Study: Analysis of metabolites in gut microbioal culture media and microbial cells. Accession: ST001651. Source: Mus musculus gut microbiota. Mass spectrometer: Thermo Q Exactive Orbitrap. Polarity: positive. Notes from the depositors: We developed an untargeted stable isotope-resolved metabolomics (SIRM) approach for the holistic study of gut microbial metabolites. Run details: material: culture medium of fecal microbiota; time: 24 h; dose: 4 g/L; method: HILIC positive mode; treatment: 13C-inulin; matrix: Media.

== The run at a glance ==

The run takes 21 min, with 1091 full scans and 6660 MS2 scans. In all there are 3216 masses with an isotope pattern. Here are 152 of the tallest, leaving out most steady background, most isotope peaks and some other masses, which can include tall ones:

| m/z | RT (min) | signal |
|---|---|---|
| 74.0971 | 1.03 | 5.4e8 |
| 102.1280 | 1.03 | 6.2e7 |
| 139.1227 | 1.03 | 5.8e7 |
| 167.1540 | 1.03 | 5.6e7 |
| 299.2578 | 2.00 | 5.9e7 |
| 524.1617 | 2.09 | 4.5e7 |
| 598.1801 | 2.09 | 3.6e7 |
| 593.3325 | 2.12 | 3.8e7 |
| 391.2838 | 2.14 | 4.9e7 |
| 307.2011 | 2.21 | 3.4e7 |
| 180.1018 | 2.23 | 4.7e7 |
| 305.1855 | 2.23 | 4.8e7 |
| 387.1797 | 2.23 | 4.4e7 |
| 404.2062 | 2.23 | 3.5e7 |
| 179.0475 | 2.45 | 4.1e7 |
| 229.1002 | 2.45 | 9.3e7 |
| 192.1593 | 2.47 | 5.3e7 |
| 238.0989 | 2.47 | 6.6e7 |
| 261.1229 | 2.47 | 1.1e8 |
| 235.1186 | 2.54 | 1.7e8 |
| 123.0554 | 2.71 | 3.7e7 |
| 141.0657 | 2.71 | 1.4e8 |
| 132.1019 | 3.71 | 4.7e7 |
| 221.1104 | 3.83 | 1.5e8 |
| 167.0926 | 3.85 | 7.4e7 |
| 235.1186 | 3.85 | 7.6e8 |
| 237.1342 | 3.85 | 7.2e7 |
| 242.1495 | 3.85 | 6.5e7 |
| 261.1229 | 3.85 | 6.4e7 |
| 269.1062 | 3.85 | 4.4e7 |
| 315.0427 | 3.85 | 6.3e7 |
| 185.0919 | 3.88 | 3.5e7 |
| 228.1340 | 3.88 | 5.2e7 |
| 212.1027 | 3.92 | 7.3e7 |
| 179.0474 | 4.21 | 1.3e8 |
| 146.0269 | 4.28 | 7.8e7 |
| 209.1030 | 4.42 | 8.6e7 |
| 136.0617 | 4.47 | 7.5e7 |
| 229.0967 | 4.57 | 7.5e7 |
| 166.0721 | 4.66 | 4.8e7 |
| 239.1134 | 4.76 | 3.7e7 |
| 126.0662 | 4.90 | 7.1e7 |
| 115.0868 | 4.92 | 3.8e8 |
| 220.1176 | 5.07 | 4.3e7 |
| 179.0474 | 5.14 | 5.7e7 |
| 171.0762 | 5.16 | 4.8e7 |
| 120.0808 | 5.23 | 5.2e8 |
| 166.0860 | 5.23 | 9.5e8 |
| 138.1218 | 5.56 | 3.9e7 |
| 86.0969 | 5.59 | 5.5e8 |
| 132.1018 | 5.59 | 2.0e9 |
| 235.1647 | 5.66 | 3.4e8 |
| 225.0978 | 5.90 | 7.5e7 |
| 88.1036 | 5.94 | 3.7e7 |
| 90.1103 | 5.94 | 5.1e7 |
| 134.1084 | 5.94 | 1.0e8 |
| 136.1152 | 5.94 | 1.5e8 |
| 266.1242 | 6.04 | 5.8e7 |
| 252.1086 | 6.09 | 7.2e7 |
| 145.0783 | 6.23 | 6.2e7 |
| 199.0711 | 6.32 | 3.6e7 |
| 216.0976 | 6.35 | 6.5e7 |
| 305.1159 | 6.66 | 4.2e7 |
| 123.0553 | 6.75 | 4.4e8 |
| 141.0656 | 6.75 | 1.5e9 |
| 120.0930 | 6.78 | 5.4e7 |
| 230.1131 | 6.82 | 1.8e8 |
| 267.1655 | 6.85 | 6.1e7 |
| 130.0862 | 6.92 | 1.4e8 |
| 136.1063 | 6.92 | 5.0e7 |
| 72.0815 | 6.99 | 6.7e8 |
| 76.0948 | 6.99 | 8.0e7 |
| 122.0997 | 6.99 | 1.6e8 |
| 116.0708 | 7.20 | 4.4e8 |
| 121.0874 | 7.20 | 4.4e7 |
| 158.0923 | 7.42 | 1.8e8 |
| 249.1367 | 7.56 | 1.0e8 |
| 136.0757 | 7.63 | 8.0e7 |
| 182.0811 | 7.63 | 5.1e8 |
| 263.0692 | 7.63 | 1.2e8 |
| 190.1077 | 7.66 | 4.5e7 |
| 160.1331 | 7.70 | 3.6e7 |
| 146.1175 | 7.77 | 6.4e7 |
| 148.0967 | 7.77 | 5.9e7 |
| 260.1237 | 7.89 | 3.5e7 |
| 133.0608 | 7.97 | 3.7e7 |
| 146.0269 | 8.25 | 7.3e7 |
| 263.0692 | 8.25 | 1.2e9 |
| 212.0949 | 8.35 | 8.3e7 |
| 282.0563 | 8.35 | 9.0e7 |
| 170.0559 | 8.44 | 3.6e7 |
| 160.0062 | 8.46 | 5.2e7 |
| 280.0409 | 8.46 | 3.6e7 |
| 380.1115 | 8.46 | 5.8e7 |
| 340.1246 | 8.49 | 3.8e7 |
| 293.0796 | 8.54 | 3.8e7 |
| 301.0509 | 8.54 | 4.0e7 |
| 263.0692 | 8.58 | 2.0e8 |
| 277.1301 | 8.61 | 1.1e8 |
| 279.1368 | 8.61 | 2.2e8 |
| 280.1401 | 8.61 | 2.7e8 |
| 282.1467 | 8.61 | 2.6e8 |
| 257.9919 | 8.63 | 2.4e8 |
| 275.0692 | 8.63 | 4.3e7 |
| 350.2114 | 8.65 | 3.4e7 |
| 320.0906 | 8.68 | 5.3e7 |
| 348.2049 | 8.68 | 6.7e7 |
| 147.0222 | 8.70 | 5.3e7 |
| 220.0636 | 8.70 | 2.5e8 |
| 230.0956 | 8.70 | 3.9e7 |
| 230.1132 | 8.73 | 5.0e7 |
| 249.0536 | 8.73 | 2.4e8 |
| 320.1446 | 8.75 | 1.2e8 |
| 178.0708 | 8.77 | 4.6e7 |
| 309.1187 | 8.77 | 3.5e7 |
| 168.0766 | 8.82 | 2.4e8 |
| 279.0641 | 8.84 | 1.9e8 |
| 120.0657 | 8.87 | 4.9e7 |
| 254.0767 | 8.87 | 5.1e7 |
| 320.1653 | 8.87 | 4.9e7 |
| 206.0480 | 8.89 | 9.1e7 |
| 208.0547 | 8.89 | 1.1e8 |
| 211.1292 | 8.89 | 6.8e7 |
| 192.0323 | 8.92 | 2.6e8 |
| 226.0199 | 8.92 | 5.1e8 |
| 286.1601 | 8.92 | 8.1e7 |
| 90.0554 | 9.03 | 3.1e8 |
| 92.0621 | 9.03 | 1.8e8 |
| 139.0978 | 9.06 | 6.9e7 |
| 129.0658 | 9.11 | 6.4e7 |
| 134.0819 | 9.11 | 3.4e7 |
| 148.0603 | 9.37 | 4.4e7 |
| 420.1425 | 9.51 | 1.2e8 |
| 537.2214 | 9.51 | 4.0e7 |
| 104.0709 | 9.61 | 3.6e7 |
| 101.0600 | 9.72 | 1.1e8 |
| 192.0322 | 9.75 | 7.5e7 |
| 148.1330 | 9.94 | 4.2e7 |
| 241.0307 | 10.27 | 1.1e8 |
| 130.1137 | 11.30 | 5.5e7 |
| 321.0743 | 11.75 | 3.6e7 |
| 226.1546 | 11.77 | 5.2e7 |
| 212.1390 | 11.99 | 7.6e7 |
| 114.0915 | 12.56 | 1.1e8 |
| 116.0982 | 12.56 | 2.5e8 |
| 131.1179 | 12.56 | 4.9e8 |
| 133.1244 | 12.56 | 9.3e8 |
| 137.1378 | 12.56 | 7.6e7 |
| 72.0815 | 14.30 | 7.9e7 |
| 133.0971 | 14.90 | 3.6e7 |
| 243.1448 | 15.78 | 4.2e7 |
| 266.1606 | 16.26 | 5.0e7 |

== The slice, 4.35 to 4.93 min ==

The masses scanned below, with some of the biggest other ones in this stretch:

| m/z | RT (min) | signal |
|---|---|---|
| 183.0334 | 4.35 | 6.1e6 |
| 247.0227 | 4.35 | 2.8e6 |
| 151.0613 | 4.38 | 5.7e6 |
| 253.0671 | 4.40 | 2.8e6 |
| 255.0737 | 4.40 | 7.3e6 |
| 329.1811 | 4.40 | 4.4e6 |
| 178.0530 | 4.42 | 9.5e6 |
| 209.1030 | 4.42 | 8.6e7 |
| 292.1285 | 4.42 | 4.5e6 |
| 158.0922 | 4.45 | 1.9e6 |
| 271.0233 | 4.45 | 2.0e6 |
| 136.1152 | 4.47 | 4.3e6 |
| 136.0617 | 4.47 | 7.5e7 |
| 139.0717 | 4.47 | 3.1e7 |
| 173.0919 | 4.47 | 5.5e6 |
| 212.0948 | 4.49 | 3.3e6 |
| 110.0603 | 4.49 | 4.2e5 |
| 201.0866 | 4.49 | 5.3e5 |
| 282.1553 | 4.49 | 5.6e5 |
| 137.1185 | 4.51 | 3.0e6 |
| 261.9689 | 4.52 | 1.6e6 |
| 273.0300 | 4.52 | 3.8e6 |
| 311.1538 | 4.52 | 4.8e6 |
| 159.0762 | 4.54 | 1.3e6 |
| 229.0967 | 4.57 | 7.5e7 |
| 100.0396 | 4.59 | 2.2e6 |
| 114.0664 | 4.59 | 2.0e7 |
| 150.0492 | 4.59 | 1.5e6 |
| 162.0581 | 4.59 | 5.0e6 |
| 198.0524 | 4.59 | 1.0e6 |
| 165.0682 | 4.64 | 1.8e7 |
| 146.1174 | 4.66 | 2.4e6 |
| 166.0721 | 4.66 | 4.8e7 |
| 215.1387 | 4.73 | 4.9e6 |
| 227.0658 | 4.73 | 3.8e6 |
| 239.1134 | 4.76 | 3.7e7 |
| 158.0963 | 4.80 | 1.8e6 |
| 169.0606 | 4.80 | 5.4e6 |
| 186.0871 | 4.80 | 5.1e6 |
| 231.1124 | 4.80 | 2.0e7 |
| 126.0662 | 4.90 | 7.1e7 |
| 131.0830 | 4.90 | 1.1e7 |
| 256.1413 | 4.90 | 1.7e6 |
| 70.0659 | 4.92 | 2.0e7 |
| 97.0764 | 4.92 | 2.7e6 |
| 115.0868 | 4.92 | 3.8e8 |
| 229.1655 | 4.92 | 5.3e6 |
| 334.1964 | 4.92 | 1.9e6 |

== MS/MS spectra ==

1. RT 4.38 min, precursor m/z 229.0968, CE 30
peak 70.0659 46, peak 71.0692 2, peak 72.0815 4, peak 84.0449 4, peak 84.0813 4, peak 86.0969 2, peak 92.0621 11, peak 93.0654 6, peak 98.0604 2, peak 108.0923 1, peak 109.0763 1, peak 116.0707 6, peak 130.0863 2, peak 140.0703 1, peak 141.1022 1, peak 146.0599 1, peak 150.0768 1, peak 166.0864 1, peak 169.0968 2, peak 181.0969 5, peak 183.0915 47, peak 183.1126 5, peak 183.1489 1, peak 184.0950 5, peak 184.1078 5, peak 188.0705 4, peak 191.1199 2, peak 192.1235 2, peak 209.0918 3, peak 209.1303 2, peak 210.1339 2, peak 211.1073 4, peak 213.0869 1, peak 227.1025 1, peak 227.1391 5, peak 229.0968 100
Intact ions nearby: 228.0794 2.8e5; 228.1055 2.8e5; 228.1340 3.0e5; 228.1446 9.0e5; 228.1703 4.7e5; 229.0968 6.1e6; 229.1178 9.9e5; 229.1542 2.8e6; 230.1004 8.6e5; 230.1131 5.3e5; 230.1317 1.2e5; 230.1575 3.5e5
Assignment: Best ion formula, uncertain: C13H13N2O2+.
Peak formulas, by exact mass: 70.0659 = C4H8N+; 84.0449 = C4H6NO+; 92.0621 = C7H8+•; 183.0915 = C12H11N2+ (CH2O2 lost); 188.0705 = C11H10NO2+ (C2H3N lost); 229.0968 = precursor

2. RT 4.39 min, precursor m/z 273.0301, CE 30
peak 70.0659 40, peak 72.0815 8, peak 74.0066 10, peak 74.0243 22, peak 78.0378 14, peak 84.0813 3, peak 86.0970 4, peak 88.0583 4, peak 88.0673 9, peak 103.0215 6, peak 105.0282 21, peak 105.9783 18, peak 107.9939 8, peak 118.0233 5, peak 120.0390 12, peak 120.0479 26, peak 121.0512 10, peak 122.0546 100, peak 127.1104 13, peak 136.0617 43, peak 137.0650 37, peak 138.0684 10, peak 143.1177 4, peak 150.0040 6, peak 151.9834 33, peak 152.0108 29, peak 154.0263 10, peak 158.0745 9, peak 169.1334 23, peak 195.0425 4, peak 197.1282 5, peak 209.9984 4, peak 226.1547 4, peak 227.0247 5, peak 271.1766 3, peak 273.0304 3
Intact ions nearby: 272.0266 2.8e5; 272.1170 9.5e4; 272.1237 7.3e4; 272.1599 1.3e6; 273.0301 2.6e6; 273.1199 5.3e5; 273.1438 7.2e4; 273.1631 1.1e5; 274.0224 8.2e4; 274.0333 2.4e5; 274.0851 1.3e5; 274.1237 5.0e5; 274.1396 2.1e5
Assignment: Low-mass fragments fit 74.0243 C2H4NO2+, 72.0815 C4H10N+, 70.0659 C4H8N+. Often a marker: 70.0659 (proline immonium); isomers are possible. No confident formula. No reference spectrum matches.

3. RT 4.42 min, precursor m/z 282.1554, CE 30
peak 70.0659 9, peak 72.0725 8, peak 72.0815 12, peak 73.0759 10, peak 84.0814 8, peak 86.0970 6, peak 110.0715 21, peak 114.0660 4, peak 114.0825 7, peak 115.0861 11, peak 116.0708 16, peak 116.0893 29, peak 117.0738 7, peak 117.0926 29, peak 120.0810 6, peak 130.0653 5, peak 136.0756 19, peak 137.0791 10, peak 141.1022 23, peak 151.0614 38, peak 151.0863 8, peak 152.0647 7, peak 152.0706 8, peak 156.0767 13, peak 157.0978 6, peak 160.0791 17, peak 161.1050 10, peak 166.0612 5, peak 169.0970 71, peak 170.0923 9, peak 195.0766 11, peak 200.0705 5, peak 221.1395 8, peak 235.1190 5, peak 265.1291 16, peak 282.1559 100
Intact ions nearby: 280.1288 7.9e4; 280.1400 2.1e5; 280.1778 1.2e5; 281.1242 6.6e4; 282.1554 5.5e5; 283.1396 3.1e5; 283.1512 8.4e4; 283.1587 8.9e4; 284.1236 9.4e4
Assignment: Neutral losses: NH3 to 265.1291. Low-mass fragments fit 170.0923 C7H12N3O2+, 157.0978 C7H13N2O2+, 156.0767 C6H10N3O2+, 151.0614 C6H7N4O+, 141.1022 C7H13N2O+, 116.0708 C5H10NO2+, 114.0660 C4H8N3O+, 110.0715 C5H8N3+, 86.0970 C5H12N+, 84.0814 C5H10N+, 73.0759 C3H9N2+, 72.0815 C4H10N+. Often a marker: 110.0715 (histidine immonium); isomers are possible. No confident formula. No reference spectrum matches.

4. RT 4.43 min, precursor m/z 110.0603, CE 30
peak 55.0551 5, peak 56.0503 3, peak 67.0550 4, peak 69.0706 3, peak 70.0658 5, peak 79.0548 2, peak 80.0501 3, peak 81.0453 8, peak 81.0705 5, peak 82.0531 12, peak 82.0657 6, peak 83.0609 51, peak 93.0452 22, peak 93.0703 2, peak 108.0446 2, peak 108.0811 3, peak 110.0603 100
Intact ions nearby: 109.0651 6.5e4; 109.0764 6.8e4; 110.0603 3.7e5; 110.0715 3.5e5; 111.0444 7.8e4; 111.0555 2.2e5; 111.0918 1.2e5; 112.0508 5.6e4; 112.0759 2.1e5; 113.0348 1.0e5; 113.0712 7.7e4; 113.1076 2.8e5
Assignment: Best ion formula, uncertain: C6H8NO+. This ion alone may not settle the call.

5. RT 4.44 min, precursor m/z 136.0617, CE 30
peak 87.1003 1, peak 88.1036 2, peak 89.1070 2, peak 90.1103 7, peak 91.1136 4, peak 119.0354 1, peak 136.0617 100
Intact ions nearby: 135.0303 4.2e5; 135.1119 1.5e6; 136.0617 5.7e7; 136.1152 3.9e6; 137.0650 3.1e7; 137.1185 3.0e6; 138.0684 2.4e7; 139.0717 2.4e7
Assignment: Neutral losses: NH3 to 119.0354. Low-mass fragments fit 119.0354 C5H3N4+. No confident formula. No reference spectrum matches.

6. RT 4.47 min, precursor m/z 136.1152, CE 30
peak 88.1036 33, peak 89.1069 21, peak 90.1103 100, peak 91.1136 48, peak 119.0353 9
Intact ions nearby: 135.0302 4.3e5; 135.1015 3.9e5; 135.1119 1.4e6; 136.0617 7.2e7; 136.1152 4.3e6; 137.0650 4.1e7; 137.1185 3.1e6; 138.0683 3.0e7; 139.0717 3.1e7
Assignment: Neutral losses: CH2O2 to 90.1103. No confident formula. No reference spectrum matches. The spectrum may be mixed.

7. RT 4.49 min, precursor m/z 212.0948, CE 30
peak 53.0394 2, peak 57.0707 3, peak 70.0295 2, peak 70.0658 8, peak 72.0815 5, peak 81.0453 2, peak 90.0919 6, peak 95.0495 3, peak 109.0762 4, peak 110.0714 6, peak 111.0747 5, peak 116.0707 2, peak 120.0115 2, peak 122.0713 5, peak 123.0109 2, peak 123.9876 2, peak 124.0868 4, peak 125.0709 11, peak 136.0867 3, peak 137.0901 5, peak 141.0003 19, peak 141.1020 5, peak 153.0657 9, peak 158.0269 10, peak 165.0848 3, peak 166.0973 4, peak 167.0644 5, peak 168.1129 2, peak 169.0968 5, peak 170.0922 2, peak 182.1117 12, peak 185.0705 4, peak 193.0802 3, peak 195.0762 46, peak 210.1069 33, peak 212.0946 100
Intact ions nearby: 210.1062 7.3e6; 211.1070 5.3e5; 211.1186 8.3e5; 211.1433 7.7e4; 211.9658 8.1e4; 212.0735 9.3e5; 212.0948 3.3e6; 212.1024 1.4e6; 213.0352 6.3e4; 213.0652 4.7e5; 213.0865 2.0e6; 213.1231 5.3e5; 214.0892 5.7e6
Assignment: Best ion formula, uncertain: C7H18NO4S+. This spectrum alone may not be enough to confirm it.

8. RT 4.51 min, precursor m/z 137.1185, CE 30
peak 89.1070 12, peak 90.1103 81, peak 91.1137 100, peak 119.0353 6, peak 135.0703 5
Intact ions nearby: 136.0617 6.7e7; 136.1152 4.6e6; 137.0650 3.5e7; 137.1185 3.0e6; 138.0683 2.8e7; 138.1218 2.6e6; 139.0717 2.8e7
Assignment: Neutral losses: CH2O2 to 91.1137. No confident formula. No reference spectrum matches. The spectrum may be mixed.

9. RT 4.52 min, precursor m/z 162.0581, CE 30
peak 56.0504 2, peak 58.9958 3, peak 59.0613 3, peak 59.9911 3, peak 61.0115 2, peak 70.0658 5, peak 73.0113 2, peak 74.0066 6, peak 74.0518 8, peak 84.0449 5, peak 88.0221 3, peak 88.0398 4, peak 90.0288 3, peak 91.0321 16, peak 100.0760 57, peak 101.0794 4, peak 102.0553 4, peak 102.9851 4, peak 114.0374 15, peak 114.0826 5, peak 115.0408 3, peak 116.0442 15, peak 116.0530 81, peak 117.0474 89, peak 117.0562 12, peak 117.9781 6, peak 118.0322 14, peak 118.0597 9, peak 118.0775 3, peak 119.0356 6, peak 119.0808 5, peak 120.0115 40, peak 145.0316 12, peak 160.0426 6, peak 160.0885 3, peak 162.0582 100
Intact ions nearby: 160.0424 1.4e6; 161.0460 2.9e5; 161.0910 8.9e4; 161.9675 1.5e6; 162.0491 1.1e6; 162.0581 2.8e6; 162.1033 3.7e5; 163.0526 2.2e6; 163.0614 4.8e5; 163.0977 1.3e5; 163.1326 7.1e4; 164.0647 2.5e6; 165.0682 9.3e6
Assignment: Ion C6H12NO2S+, likely [M+H]+ of C6H11NO2S; structure open. The spectrum may be mixed.
Peak formulas, by exact mass: 70.0658 = C4H8N+ (C2H4O2S lost); 74.0066 = C2H4NS+ (C4H8O2 lost); 84.0449 = C4H6NO+ (C2H6OS lost); 88.0398 = C3H6NO2+ (C3H6S lost); 100.0760 = C5H10NO+ (CH2OS lost); 102.0553 = C4H8NO2+ (C2H4S lost); 102.9851 = C3H3O2S+ (C3H9N lost); 114.0374 = C5H8NS+ (CH4O2 lost); 116.0530 = C5H10NS+ (CH2O2 lost); 118.0322 = C4H8NOS+ (C2H4O lost); 120.0115 = C3H6NO2S+ (C3H6 lost); 145.0316 = C6H9O2S+ (NH3 lost); 162.0582 = precursor

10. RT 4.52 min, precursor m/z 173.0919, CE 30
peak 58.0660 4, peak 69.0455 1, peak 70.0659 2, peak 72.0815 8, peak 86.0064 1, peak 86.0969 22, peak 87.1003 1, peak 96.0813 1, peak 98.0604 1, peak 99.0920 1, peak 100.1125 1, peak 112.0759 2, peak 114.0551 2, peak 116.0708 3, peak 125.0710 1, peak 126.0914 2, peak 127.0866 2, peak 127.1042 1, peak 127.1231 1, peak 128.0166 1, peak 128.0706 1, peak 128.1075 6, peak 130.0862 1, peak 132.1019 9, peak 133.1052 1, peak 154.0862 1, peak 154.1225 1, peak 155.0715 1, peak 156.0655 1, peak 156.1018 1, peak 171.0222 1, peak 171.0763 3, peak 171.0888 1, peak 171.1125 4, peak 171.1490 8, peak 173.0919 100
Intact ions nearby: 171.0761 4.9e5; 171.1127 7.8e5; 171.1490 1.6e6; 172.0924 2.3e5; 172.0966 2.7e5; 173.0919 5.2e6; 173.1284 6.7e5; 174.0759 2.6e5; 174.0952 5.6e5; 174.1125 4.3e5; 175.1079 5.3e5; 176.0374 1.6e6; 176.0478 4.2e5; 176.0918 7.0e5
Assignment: Ion C7H13N2O3+, likely [M+H]+ of C7H12N2O3; structure open.
Peak formulas, by exact mass: 58.0660 = C3H8N+; 70.0659 = C4H8N+; 72.0815 = C4H10N+; 86.0969 = C5H12N+ (C2HNO3 lost); 99.0920 = C5H11N2+ (C2H2O3 lost); 112.0759 = C6H10NO+ (CH3NO2 lost); 114.0551 = C5H8NO2+ (C2H5NO lost); 116.0708 = C5H10NO2+ (C2H3NO lost); 125.0710 = C6H9N2O+ (CH4O2 lost); 127.0866 = C6H11N2O+ (CH2O2 lost); 128.0706 = C6H10NO2+ (CH3NO lost); 173.0919 = precursor

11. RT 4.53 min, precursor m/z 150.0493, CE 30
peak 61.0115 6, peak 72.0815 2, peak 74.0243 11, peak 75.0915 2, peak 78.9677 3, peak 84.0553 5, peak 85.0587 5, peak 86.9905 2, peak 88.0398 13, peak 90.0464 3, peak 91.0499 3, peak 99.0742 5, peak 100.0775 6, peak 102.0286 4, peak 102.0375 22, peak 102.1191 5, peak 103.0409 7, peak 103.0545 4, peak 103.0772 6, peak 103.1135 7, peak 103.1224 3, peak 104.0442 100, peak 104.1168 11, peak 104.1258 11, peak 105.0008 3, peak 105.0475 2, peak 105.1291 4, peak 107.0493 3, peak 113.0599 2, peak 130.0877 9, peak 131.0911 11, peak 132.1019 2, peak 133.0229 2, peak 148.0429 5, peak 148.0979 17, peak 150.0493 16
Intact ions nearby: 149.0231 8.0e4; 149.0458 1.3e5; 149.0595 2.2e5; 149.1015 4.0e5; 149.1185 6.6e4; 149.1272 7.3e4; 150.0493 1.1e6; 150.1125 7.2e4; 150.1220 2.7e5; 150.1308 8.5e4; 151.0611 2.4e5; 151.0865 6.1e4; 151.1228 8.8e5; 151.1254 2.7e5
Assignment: Neutral losses: CH2O2 to 104.0442. Low-mass fragments fit 84.0553 C3H6N3+. No confident formula. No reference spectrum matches.

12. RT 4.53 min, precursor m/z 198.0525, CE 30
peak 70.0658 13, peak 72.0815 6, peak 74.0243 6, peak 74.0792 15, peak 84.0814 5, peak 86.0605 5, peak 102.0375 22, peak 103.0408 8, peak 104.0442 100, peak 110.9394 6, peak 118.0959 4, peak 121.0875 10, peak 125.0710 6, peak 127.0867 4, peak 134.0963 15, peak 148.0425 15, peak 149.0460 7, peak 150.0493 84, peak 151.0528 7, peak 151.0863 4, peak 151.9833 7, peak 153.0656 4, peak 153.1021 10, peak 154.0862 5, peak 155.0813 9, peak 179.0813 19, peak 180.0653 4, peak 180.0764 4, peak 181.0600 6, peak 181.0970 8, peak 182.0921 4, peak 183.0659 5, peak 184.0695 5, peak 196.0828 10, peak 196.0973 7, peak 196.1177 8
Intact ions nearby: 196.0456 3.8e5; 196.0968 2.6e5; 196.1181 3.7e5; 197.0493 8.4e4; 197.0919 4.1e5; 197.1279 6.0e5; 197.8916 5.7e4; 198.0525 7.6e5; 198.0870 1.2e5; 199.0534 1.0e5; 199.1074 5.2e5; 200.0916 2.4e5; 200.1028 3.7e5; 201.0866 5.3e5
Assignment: Best ion formula, uncertain: C10H9NNaO2+. This ion alone may not settle the call. Some main peaks are unassigned, so the spectrum may be mixed.

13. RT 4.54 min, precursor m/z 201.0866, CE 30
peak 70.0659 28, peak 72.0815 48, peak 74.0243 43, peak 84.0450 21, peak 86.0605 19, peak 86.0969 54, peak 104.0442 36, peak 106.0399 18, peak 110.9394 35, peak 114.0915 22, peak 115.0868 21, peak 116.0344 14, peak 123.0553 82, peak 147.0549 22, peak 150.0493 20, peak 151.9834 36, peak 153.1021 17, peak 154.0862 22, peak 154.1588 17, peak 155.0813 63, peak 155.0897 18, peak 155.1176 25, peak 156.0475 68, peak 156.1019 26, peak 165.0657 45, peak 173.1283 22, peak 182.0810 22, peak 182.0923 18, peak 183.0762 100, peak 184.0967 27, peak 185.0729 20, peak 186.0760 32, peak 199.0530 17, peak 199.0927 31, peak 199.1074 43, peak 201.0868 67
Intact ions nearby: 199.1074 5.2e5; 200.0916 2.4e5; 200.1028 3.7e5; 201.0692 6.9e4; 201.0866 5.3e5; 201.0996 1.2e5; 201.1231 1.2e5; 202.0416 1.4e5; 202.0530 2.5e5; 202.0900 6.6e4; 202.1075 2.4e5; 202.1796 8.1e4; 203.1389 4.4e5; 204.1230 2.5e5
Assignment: Best ion formula, uncertain: C8H13N2O4+.

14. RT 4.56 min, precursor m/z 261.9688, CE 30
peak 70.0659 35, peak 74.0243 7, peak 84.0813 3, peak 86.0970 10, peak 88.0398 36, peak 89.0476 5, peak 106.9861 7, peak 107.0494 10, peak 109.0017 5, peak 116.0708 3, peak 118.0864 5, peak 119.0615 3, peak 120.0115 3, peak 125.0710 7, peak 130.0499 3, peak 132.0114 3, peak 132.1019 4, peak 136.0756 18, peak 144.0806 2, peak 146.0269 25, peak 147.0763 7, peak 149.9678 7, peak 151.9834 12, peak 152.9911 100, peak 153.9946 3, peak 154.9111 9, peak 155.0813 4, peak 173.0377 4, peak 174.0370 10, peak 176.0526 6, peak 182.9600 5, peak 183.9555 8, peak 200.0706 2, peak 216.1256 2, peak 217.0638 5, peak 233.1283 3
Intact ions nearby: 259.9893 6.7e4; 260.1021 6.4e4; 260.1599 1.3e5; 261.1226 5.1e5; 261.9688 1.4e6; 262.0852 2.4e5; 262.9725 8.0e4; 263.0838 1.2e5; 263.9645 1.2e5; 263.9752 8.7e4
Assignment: No confident formula. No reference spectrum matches.

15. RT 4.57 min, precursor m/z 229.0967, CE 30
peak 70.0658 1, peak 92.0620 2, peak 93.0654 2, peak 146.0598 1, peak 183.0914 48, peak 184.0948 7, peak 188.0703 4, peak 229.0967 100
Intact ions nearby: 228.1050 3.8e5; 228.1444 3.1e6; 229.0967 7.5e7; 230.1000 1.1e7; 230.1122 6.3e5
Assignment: Best ion formula, uncertain: C13H13N2O2+.
Peak formulas, by exact mass: 183.0914 = C12H11N2+ (CH2O2 lost); 188.0703 = C11H10NO2+ (C2H3N lost); 229.0967 = precursor
Chance of each structure for C13H12N2O2 [M+H]+: CC1=NC(C(=O)O)Cc2c1[nH]c1ccccc21: 32%; not listed: 68%

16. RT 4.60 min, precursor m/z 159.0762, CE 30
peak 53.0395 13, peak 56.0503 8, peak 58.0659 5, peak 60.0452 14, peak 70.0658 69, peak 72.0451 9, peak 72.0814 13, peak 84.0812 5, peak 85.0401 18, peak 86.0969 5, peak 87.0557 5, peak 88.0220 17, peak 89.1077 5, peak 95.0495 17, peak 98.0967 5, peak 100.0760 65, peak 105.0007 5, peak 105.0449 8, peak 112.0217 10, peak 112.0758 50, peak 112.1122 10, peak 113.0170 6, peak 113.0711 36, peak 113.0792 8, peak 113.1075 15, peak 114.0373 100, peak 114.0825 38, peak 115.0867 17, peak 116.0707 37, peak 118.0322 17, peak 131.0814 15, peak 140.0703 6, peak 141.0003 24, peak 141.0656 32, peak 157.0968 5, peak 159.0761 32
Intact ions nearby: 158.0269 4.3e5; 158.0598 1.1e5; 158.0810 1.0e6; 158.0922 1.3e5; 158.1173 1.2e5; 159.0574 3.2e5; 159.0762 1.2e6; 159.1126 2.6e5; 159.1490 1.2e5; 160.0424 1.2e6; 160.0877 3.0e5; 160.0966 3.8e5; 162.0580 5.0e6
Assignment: Ion C6H11N2O3+, likely [M+H]+ of C6H10N2O3; structure open.
Peak formulas, by exact mass: 53.0395 = C4H5+; 56.0503 = C3H6N+; 58.0659 = C3H8N+; 60.0452 = C2H6NO+ (C4H5NO2 lost); 70.0658 = C4H8N+ (C2H3NO3 lost); 72.0451 = C3H6NO+ (C3H5NO2 lost); 72.0814 = C4H10N+ (C2HNO3 lost); 84.0812 = C5H10N+ (CHNO3 lost); 85.0401 = C3H5N2O+ (C3H6O2 lost); 87.0557 = C3H7N2O+ (C3H4O2 lost); 100.0760 = C5H10NO+ (CHNO2 lost); 105.0449 = C6H5N2+ (3 H2O lost); 113.0711 = C5H9N2O+ (CH2O2 lost); 116.0707 = C5H10NO2+ (HNCO lost); 131.0814 = C5H11N2O2+ (CO lost); 141.0656 = C6H9N2O2+ (H2O lost); 159.0761 = precursor

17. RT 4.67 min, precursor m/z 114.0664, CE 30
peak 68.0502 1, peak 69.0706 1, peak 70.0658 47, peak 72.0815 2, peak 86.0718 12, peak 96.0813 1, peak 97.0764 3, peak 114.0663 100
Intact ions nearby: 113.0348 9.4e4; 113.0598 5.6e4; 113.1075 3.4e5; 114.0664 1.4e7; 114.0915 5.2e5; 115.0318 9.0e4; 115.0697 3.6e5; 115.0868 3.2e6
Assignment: Composition C4H8N3O+; not identified further.

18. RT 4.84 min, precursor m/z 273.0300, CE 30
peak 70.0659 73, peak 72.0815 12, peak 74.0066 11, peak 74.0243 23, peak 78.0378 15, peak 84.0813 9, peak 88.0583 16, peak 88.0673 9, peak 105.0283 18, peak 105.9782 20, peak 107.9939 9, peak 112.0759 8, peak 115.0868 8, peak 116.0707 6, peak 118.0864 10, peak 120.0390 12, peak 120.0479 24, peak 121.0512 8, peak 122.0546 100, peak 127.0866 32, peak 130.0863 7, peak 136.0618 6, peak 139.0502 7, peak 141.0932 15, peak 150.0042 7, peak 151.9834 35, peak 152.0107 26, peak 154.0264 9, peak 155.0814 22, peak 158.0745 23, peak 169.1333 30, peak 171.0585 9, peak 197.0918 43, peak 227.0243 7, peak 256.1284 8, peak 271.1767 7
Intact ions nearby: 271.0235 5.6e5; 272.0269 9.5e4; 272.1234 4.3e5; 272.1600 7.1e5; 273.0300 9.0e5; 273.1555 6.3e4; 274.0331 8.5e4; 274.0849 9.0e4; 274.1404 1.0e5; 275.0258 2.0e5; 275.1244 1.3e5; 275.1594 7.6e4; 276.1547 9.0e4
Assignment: Low-mass fragments fit 139.0502 C6H7N2O2+, 74.0243 C2H4NO2+, 72.0815 C4H10N+, 70.0659 C4H8N+. Often a marker: 70.0659 (proline immonium); isomers are possible. No confident formula. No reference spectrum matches.

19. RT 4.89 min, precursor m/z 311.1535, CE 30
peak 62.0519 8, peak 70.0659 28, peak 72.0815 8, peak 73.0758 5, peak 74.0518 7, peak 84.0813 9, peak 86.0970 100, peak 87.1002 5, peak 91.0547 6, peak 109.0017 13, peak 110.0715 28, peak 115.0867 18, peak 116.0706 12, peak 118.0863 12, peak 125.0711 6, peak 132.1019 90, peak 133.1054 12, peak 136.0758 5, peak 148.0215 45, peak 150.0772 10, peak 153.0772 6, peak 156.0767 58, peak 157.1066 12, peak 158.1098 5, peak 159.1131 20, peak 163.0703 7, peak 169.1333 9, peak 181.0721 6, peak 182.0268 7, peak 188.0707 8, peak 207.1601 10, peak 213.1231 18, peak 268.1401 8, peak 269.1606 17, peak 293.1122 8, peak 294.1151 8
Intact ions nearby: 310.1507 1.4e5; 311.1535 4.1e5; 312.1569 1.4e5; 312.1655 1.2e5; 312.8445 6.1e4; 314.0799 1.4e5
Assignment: Low-mass fragments fit 159.1131 C7H15N2O2+, 156.0767 C6H10N3O2+, 153.0772 C6H9N4O+, 136.0758 C8H10NO+, 132.1019 C6H14NO2+, 125.0711 C6H9N2O+, 118.0863 C5H12NO2+, 116.0706 C5H10NO2+, 115.0867 C5H11N2O+, 110.0715 C5H8N3+, 91.0547 C7H7+, 86.0970 C5H12N+, 84.0813 C5H10N+, 72.0815 C4H10N+, 70.0659 C4H8N+. Often a marker: 110.0715 (histidine immonium), 86.0970 (leucine or isoleucine immonium), 70.0659 (proline immonium); isomers are possible. Candidate ion formulas, none certain: C14H23N4O2S+, score 0.38. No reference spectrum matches.

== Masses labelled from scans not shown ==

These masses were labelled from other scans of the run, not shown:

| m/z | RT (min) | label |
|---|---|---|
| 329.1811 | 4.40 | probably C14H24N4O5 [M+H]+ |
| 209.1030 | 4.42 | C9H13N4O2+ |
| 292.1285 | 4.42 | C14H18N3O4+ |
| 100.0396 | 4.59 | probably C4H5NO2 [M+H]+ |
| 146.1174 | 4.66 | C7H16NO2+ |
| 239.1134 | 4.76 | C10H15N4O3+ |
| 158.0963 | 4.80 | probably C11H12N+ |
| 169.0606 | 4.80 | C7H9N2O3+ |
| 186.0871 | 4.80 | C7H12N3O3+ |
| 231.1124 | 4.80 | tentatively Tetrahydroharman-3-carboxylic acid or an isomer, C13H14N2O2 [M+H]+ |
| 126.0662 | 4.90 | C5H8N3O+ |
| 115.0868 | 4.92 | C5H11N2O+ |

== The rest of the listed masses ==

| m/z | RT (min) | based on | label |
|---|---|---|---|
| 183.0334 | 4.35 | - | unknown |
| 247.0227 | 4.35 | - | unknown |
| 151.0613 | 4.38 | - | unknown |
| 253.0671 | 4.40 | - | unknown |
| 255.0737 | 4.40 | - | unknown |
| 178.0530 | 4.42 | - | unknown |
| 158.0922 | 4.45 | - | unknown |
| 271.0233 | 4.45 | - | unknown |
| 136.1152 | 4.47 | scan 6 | unknown |
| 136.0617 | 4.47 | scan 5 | unknown |
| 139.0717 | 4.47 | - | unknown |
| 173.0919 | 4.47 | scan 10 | probably C7H12N2O3 [M+H]+ |
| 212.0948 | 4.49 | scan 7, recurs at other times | tentatively C7H18NO4S+ (perhaps background, or a peak's tail) |
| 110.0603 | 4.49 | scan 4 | tentatively C6H8NO+ |
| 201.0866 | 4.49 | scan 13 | tentatively C8H13N2O4+ |
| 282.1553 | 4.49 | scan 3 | unknown |
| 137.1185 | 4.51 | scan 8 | unknown |
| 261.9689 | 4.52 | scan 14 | unknown |
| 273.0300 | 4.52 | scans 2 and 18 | unknown |
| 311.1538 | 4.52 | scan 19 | unknown |
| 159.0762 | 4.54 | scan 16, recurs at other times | probably C6H10N2O3 [M+H]+ (perhaps background, or a peak's tail) |
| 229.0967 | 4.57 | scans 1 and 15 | tentatively C13H13N2O2+ |
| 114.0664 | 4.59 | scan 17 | probably C4H8N3O+ |
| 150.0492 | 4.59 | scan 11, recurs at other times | unknown (perhaps background, or a peak's tail) |
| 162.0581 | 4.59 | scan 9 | probably C6H11NO2S [M+H]+ (the spectrum may be mixed) |
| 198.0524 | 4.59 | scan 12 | tentatively C10H9NNaO2+ (the spectrum may be mixed) |
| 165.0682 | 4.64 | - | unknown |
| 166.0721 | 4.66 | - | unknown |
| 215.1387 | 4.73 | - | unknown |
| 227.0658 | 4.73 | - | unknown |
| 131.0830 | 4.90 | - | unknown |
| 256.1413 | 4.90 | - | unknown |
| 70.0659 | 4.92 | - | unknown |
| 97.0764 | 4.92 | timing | probably [M+H-H2O]+ of the molecule that gives 115.0868 (C5H10N2O) |
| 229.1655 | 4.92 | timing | probably [2M+H]+ of the molecule that gives 115.0868 (C5H10N2O) |
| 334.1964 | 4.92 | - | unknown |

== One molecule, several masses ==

- At 4.92 min, 3 masses probably come from one molecule, C5H10N2O: 115.0868 [M+H]+, 97.0764 [M+H-H2O]+ and 229.1655 [2M+H]+.